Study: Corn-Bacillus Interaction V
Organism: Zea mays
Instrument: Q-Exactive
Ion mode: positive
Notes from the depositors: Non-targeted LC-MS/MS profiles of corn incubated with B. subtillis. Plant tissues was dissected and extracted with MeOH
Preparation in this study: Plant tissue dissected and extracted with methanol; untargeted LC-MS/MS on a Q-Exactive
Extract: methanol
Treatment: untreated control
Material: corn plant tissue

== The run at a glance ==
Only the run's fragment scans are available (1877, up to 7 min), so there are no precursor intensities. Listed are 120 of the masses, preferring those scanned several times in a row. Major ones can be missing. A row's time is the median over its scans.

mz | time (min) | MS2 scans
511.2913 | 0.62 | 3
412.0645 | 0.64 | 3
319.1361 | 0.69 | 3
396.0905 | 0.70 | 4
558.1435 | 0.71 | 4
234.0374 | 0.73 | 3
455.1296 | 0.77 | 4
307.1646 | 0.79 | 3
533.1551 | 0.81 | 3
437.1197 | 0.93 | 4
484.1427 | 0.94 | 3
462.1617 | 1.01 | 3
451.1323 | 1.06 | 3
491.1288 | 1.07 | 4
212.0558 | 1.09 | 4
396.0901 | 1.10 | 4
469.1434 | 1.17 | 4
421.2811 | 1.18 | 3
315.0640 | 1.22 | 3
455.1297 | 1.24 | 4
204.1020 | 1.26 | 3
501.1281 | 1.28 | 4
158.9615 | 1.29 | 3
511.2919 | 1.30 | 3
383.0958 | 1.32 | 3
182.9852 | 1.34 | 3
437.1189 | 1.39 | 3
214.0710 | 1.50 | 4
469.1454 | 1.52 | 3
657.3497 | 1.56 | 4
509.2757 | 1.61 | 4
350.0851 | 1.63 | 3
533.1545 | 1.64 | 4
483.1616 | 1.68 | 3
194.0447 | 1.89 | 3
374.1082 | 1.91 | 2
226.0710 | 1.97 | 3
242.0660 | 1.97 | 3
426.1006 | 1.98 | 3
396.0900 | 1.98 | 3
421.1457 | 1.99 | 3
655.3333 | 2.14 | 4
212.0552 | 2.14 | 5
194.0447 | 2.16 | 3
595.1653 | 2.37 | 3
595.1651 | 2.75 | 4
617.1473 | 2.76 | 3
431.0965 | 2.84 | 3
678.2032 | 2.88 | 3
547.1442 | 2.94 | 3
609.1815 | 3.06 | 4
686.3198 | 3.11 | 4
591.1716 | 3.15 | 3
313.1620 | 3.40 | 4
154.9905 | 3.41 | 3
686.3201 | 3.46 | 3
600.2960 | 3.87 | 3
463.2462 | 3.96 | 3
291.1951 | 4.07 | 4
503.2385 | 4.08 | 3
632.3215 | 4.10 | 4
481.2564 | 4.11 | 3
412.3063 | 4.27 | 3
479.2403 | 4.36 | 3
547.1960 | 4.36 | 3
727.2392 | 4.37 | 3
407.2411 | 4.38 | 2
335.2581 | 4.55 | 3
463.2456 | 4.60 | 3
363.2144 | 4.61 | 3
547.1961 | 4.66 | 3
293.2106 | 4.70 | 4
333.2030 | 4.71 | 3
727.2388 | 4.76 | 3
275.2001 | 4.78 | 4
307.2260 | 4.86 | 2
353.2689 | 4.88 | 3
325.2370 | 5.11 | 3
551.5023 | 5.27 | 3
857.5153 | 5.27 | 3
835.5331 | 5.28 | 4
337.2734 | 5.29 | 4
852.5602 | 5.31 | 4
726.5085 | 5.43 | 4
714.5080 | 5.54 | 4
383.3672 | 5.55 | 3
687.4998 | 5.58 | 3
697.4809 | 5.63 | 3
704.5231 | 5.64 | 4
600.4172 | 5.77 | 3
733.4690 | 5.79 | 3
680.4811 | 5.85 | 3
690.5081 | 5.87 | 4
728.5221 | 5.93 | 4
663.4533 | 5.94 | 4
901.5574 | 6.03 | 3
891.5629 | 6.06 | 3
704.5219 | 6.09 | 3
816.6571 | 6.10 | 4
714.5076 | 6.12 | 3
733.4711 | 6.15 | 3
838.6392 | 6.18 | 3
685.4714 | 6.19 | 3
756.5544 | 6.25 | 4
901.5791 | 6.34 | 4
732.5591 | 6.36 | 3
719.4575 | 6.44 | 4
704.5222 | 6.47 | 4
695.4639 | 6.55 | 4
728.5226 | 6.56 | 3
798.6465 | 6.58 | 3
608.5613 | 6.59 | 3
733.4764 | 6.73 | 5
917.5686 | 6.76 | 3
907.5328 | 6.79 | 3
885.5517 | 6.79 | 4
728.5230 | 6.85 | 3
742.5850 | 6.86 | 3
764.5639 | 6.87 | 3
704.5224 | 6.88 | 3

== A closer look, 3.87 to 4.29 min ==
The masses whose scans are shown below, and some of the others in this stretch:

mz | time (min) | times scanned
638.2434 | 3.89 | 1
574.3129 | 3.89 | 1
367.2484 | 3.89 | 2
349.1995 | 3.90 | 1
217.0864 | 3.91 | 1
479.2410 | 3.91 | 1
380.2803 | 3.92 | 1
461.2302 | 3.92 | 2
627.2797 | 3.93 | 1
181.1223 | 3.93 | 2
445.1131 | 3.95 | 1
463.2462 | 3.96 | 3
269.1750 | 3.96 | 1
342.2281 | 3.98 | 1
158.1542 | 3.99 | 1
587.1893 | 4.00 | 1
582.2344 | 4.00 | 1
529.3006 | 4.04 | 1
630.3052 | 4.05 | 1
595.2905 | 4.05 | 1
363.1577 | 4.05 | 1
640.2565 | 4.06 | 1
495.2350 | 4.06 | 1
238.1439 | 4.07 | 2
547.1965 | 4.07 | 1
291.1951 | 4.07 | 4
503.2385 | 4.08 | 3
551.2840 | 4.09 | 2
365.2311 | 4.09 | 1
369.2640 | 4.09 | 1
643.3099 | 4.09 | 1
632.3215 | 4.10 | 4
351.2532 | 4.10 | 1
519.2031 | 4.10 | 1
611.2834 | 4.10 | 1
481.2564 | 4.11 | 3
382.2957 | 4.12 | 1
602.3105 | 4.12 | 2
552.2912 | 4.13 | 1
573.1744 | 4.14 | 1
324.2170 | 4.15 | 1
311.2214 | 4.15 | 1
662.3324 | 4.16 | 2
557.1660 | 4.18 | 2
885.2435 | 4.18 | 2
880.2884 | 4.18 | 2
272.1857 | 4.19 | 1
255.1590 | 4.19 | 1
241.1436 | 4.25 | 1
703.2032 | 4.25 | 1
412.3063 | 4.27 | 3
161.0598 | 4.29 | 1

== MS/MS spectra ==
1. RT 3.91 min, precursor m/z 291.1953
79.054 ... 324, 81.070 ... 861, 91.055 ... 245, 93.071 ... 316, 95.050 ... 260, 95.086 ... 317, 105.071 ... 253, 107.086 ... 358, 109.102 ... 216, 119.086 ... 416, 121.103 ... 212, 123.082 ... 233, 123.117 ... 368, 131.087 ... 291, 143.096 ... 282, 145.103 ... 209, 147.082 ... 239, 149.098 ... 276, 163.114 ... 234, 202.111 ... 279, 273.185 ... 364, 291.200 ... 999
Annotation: Precursor loses H2O to 273.185. Candidate ion formulas, none certain: C18H27O3+ 0.74. Assuming C18H27O3+: peaks explained: 273.185 C18H25O2+, 123.117 C9H15+, 119.086 C9H11+, 107.086 C8H11+, 95.086 C7H11+, 95.050 C6H7O+, 93.071 C7H9+, 81.070 C6H9+, 79.054 C6H7+. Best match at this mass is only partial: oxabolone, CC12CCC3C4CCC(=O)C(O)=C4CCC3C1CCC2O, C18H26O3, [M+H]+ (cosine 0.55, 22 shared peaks).

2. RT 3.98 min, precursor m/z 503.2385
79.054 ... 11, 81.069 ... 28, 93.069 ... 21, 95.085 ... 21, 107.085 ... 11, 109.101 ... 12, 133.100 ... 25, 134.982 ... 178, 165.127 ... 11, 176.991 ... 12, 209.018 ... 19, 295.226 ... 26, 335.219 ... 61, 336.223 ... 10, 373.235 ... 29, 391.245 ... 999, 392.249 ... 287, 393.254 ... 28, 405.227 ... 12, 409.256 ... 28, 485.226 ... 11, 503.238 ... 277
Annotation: Ion formula probably C22H41NaO9P+. Estimated probability 0.66.
Assigned peaks:
- 134.982: CH5NaO4P+
- 335.219: C18H32NaO4+
- 391.245: C21H36NaO5+
- 503.238: C22H41NaO9P+ precursor

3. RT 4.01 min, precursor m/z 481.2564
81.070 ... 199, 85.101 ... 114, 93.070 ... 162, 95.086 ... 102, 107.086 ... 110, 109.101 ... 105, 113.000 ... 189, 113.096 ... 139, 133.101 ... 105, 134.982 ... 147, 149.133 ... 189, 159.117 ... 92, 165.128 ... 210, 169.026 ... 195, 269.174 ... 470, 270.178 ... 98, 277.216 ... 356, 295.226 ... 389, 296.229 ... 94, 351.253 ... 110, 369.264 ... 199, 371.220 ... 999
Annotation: Candidate ion formulas, none certain: C22H42O9P+ 0.72; C27H38NaO6+ 0.19. If right, neutral C22H41O9P, [M+H]+. Assuming C22H42O9P+: assigned ions: 371.220 C16H36O7P+, 369.264 C21H37O5+, 351.253 C21H35O4+, 295.226 C18H31O3+, 277.216 C18H29O2+, 269.174 C15H25O4+, 169.026 C4H10O5P+, 165.128 C11H17O+, 159.117 C12H15+, 149.133 C11H17+, 133.101 C10H13+, 113.096 C7H13O+, 113.000 CH6O4P+, 109.101 C8H13+, 107.086 C8H11+, 95.086 C7H11+, 93.070 C7H9+, 85.101 C6H13+, 81.070 C6H9+.

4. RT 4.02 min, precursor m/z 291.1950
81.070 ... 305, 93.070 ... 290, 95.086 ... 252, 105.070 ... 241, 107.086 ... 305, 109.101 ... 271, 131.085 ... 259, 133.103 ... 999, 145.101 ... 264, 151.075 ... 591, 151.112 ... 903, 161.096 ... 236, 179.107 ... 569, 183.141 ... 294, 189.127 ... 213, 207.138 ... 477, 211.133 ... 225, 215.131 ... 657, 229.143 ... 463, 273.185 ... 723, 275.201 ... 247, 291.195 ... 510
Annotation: The ion is C18H27O3+. Estimated probability 0.99.
Assigned peaks:
- 81.070: C6H9+
- 93.070: C7H9+
- 95.086: C7H11+
- 105.070: C8H9+
- 107.086: C8H11+
- 109.101: C8H13+
- 131.085: C10H11+
- 145.101: C11H13+
- 151.075: C9H11O2+
- 151.112: C10H15O+
- 161.096: C11H13O+
- 179.107: C11H15O2+
- 189.127: C13H17O+
- 207.138: C13H19O2+ loss of C5H8O
- 211.133: C12H19O3+ loss of C6H8
- 273.185: C18H25O2+ loss of H2O
- 291.195: C18H27O3+ precursor

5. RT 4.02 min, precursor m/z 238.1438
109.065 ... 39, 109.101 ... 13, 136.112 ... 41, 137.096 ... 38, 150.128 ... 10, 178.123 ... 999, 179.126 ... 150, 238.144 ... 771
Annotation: Ion C13H20NO3+, likely [M+H]+ of C13H19NO3; structure open. Estimated probability 0.77.
Assigned peaks:
- 136.112: C9H14N+
- 178.123: C11H16NO+ loss of C2H4O2
- 238.144: C13H20NO3+ precursor

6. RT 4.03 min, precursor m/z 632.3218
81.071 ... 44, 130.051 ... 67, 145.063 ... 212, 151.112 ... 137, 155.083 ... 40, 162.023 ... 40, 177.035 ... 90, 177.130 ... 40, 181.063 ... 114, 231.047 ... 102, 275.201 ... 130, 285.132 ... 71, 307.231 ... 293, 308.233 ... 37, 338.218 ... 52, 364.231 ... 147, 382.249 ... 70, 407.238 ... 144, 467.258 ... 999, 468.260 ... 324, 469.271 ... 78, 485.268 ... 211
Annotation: Ion formula probably C29H50N3O10S+. This scan alone may not settle the call. Estimated probability 0.61.
Assigned peaks:
- 81.071: C6H9+
- 145.063: C8H7N3+•
- 151.112: C10H15O+
- 177.130: C9H21OS+
- 275.201: C18H27O2+
- 285.132: C18H21OS+
- 307.231: C16H35O3S+
- 338.218: C15H32NO7+
- 364.231: C21H34NO2S+
- 485.268: C24H41N2O6S+

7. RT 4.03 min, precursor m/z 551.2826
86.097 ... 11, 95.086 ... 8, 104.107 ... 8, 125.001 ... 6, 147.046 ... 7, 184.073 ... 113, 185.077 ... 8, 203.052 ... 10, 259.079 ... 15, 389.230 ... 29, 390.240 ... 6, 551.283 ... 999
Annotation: Precursor loses C6H10O5 to 389.230. Small ions: 104.107 C5H14NO+, 95.086 C7H11+, 86.097 C5H12N+.

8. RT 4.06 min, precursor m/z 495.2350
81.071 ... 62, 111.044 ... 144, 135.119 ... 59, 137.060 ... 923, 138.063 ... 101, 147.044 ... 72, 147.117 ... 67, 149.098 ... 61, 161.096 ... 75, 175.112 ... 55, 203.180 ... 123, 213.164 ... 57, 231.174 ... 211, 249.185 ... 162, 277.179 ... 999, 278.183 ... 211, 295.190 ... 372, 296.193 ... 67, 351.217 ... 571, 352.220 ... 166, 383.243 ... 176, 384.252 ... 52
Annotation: Small ions: 147.117 C11H15+, 111.044 C6H7O2+, 81.071 C6H9+. Candidate ion formulas, none certain: C24H35N2O9+ 0.10.

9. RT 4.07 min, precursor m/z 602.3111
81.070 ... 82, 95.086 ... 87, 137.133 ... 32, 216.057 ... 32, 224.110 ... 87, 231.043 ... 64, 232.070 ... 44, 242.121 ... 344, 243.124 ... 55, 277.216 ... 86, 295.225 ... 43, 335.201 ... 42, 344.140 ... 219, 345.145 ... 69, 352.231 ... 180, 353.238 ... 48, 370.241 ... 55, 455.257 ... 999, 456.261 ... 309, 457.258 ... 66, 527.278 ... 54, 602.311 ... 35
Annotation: Ion formula probably C28H48N3O9S+. Estimated probability 0.82. Class: Carboxylic acids and derivatives. Another ion of the same compound would help confirm this.
Assigned peaks:
- 81.070: C6H9+
- 95.086: C7H11+
- 224.110: C12H18NOS+
- 242.121: C12H20NO2S+
- 277.216: C18H29O2+
- 335.201: C15H31N2O4S+
- 344.140: C15H24N2O5S+•
- 352.231: C20H34NO2S+
- 370.241: C20H36NO3S+
- 455.257: C23H39N2O5S+
- 527.278: C26H43N2O7S+ loss of C2H5NO2
- 602.311: C28H48N3O9S+ precursor

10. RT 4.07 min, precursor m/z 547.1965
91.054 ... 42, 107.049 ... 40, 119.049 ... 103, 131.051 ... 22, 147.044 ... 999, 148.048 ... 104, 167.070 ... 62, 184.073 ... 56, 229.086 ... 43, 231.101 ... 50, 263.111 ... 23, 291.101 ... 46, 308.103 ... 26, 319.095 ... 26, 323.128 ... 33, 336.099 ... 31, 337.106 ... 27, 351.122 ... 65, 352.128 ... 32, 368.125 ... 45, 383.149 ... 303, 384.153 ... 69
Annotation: Ion C31H31O9+, likely [M+H]+ of C31H30O9; structure open. Estimated probability 0.74.
Assigned peaks:
- 91.054: C7H7+
- 107.049: C7H7O+
- 119.049: C8H7O+
- 147.044: C9H7O2+
- 167.070: C9H11O3+
- 229.086: C14H13O3+
- 231.101: C14H15O3+
- 291.101: C19H15O3+
- 351.122: C21H19O5+
- 383.149: C22H23O6+

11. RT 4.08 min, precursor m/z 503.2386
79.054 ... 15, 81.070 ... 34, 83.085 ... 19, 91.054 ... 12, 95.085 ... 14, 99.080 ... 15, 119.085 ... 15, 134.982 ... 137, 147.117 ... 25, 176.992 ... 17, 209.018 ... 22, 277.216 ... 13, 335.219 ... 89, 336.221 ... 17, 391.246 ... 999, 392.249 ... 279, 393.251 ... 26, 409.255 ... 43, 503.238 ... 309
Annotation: Ion formula probably C22H41NaO9P+. Estimated probability 0.66.
Assigned peaks:
- 134.982: CH5NaO4P+
- 335.219: C18H32NaO4+
- 391.246: C21H36NaO5+
- 409.255: C21H38NaO6+ loss of CH3O3P
- 503.238: C22H41NaO9P+ precursor

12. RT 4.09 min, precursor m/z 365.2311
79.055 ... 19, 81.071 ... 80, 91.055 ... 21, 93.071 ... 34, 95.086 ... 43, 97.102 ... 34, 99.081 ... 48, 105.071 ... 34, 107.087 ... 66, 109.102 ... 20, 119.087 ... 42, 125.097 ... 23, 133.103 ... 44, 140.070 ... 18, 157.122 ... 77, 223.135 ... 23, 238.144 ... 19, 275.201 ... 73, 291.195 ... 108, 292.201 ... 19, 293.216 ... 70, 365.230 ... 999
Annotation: Ion formula probably C21H33O5+. This scan alone may not settle the call.

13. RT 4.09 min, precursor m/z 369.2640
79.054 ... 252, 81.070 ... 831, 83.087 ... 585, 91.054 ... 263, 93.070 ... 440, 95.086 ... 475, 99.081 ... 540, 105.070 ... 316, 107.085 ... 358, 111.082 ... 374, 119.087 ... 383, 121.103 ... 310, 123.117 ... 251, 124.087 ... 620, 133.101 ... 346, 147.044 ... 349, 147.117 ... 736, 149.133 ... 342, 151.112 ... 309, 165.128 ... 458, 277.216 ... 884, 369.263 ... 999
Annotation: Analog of MG 18:2; mass difference +13.9793, +O -H2. Formula C21H36O5, [M+H]+. The formula is firmer than the structure.
Assigned peaks:
- 79.054: C6H7+
- 81.070: C6H9+
- 83.087: C6H11+
- 91.054: C7H7+
- 93.070: C7H9+
- 95.086: C7H11+
- 99.081: C6H11O+
- 105.070: C8H9+
- 107.085: C8H11+
- 123.117: C9H15+
- 133.101: C10H13+
- 147.117: C11H15+
- 149.133: C11H17+
- 151.112: C10H15O+
- 165.128: C11H17O+
- 277.216: C18H29O2+ loss of C3H8O3
- 369.263: C21H37O5+ precursor

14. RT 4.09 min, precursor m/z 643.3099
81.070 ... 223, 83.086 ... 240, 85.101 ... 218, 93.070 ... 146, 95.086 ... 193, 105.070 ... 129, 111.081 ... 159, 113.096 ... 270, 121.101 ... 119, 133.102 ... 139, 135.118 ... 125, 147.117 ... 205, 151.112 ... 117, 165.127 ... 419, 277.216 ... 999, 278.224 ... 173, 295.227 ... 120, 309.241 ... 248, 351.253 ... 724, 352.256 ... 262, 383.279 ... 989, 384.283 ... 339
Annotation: Small ions: 165.127 C11H17O+, 151.112 C10H15O+, 147.117 C11H15+, 133.102 C10H13+, 121.101 C9H13+, 113.096 C7H13O+, 111.081 C7H11O+, 105.070 C8H9+, 95.086 C7H11+, 93.070 C7H9+, 85.101 C6H13+, 83.086 C6H11+, 81.070 C6H9+.

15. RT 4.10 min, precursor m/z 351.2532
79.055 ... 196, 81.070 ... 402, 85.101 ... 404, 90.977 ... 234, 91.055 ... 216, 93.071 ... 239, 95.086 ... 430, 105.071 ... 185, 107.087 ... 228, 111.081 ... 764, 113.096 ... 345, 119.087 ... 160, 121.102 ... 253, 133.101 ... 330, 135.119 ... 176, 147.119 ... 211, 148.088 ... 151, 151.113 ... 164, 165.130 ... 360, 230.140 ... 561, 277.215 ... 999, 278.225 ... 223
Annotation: Comes out with scan 13, and together they fit one molecule, C21H36O5, as [M+H]+ there and [M+H-H2O]+ here. From this scan alone: Small ions: 133.101 C10H13+, 111.081 C7H11O+, 95.086 C7H11+, 85.101 C6H13+, 81.070 C6H9+.

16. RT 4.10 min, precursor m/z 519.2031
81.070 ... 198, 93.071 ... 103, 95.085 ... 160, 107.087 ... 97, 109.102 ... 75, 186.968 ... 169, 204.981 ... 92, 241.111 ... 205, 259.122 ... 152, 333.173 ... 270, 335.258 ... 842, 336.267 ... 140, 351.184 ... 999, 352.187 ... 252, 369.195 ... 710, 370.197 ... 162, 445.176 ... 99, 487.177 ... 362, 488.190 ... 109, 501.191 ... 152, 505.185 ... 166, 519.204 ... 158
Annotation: Precursor loses H2O to 501.191, CH4O to 487.177. Small ions: 109.102 C8H13+, 95.085 C7H11+, 81.070 C6H9+.

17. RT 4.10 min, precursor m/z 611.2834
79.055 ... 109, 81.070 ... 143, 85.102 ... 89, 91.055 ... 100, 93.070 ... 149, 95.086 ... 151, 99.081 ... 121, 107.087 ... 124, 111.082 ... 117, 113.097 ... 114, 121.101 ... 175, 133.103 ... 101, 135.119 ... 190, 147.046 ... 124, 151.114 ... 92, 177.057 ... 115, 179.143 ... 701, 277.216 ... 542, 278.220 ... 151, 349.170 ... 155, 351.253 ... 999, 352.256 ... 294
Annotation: Small ions: 121.101 C9H13+, 95.086 C7H11+, 93.070 C7H9+, 81.070 C6H9+.

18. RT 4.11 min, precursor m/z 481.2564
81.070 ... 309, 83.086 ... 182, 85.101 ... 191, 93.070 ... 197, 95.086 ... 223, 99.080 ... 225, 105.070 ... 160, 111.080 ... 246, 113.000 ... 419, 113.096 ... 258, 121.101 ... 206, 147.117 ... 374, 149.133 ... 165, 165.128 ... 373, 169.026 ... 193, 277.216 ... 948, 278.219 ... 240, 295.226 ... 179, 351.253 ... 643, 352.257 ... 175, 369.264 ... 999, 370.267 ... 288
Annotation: Small ions: 165.128 C11H17O+, 149.133 C11H17+, 147.117 C11H15+, 121.101 C9H13+, 113.096 C7H13O+, 111.080 C7H11O+, 105.070 C8H9+, 99.080 C6H11O+, 95.086 C7H11+, 93.070 C7H9+, 85.101 C6H13+, 83.086 C6H11+, 81.070 C6H9+.

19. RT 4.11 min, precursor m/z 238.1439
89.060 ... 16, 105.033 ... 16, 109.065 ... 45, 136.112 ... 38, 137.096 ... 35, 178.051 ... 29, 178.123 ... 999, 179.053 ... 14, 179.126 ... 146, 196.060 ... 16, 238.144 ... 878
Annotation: Ion C13H20NO3+, likely [M+H]+ of C13H19NO3; structure open. Estimated probability 0.77.
Assigned peaks:
- 109.065: C7H9O+
- 178.123: C11H16NO+ loss of C2H4O2
- 238.144: C13H20NO3+ precursor

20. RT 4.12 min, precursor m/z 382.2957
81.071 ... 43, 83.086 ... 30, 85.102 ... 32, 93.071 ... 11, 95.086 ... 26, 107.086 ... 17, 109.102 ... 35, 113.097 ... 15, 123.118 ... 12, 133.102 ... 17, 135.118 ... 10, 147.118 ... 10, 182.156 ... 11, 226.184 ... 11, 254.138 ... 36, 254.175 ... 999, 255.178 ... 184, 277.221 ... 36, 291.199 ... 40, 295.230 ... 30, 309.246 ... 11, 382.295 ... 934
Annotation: Ion formula probably C22H40NO4+. This scan alone may not settle the call. Estimated probability 0.81.
Assigned peaks:
- 81.071: C6H9+
- 254.175: C14H24NO3+
- 382.295: C22H40NO4+ precursor

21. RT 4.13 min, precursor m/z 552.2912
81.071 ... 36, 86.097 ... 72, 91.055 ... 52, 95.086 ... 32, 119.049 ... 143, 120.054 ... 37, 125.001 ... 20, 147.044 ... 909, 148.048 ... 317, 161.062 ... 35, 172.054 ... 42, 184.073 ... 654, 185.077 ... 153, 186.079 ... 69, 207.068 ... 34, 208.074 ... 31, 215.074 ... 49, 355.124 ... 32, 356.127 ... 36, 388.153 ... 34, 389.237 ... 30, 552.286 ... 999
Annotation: Small ions: 91.055 C7H7+, 86.097 C5H12N+.

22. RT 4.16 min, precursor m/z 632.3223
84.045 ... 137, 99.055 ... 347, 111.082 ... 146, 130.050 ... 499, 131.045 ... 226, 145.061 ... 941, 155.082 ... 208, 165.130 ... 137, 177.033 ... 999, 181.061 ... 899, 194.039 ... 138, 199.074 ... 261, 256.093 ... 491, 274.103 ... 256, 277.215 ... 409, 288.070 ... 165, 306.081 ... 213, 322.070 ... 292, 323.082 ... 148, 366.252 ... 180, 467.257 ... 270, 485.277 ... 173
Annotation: Ion C29H50N3O10S+, likely [M+H]+ of C29H49N3O10S; structure open. This scan alone may not settle the call. Estimated probability 0.77.
Assigned peaks:
- 84.045: C4H6NO+
- 99.055: C4H7N2O+
- 130.050: C5H8NO3+
- 131.045: C4H7N2O3+
- 145.061: C5H9N2O3+
- 155.082: C7H11N2O2+
- 181.061: C8H9N2O3+
- 194.039: C8H8N3OS+
- 256.093: C10H14N3O5+
- 274.103: C10H16N3O6+
- 277.215: C18H29O2+
- 288.070: C15H14NO3S+
- 323.082: C21H11N2O2+
- 366.252: C20H34N2O4+•
- 467.257: C24H39N2O5S+
- 485.277: C22H45O9S+

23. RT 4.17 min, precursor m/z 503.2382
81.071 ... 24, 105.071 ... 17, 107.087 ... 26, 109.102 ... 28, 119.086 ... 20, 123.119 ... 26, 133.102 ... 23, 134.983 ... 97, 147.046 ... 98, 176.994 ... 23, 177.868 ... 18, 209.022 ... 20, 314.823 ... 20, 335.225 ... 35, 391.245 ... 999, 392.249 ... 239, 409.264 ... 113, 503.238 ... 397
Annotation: Ion formula probably C22H41NaO9P+. Estimated probability 0.66.
Assigned peaks:
- 134.983: C3H4O4P+
- 391.245: C21H36NaO5+
- 503.238: C22H41NaO9P+ precursor

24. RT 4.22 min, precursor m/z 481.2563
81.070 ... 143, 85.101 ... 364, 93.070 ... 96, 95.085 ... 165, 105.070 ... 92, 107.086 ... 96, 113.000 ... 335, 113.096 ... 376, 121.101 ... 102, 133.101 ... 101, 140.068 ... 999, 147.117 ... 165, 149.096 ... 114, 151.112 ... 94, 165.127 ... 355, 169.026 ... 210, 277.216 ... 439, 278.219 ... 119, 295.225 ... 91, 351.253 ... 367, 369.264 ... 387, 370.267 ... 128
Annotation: Small ions: 165.127 C11H17O+, 151.112 C10H15O+, 147.117 C11H15+, 133.101 C10H13+, 121.101 C9H13+, 113.096 C7H13O+, 107.086 C8H11+, 105.070 C8H9+, 95.085 C7H11+, 93.070 C7H9+, 85.101 C6H13+, 81.070 C6H9+.

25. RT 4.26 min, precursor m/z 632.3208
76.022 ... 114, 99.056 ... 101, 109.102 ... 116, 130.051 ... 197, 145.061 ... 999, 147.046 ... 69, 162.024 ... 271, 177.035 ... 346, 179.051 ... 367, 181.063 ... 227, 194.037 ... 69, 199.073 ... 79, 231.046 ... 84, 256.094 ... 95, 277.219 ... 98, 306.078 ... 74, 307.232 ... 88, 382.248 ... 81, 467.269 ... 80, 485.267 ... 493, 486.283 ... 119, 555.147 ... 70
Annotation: Ion formula probably C29H50N3O10S+. This scan alone may not settle the call. Estimated probability 0.75.
Assigned peaks:
- 76.022: C2H6NS+
- 99.056: C4H7N2O+
- 145.061: C5H9N2O3+
- 162.024: C8H6N2S+•
- 177.035: C8H7N3S+•
- 179.051: C8H9N3S+•
- 194.037: C8H8N3OS+
- 231.046: C4H11N2O9+
- 277.219: C15H33O2S+
- 306.078: C15H16NO4S+
- 467.269: C22H43O8S+

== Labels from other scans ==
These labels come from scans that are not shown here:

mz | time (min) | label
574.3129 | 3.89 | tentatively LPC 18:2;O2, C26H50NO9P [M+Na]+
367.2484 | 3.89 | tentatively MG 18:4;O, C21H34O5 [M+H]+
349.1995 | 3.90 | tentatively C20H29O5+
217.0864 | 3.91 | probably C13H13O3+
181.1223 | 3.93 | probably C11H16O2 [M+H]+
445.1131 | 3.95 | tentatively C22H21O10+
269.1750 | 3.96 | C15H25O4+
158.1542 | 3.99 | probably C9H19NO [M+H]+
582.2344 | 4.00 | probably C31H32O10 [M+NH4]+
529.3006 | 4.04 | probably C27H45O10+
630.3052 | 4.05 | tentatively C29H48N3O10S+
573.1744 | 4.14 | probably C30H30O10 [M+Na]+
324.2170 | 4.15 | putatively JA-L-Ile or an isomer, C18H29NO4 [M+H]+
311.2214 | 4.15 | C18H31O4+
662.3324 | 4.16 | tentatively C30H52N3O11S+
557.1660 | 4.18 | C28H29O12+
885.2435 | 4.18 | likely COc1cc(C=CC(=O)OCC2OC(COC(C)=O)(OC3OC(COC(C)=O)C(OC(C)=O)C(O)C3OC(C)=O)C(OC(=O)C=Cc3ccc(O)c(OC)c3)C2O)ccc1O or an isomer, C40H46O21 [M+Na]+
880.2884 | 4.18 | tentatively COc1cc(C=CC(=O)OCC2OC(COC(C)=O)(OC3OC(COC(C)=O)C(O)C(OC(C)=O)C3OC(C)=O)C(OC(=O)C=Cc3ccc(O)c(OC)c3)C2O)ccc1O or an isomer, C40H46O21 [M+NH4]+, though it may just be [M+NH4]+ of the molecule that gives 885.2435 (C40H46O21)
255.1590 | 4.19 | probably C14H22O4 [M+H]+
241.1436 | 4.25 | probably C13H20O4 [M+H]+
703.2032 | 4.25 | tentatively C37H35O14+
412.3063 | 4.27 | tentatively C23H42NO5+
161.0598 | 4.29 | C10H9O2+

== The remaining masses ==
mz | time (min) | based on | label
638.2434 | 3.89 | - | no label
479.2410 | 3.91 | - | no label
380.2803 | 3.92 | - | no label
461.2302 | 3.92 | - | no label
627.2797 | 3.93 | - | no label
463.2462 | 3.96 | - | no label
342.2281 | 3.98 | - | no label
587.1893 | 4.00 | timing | probably [M+Na]+ of the molecule that gives 582.2344 (C31H32O10)
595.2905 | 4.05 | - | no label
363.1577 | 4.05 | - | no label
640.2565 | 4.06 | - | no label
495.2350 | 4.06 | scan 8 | no label
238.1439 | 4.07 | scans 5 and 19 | probably C13H19NO3 [M+H]+
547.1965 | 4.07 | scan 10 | probably C31H30O9 [M+H]+
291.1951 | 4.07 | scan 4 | C18H27O3+
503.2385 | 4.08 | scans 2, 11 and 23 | tentatively C22H41NaO9P+
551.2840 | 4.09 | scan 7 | no label
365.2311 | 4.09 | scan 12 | tentatively C21H33O5+
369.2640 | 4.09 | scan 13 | probably C21H36O5 [M+H]+
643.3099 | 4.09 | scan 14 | no label
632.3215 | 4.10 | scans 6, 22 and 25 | probably C29H49N3O10S [M+H]+
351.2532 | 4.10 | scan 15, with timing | probably [M+H-H2O]+ of the molecule that gives 369.2640 (C21H36O5)
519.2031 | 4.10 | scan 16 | no label
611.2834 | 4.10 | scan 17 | no label
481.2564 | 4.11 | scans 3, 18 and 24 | no label
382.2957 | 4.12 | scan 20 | tentatively C22H40NO4+
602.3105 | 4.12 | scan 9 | tentatively C28H48N3O9S+
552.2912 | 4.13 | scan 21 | no label
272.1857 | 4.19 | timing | probably [M+NH4]+ of the molecule that gives 255.1590 (C14H22O4)

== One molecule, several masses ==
- At 4.00 min, 2 masses probably come from one molecule, C31H32O10: 582.2344 [M+NH4]+ and 587.1893 [M+Na]+.
- At 4.09 min, 2 masses probably come from one molecule, C21H36O5: 369.2640 [M+H]+ and 351.2532 [M+H-H2O]+.
- At 4.19 min, 2 masses probably come from one molecule, C14H22O4: 255.1590 [M+H]+ and 272.1857 [M+NH4]+.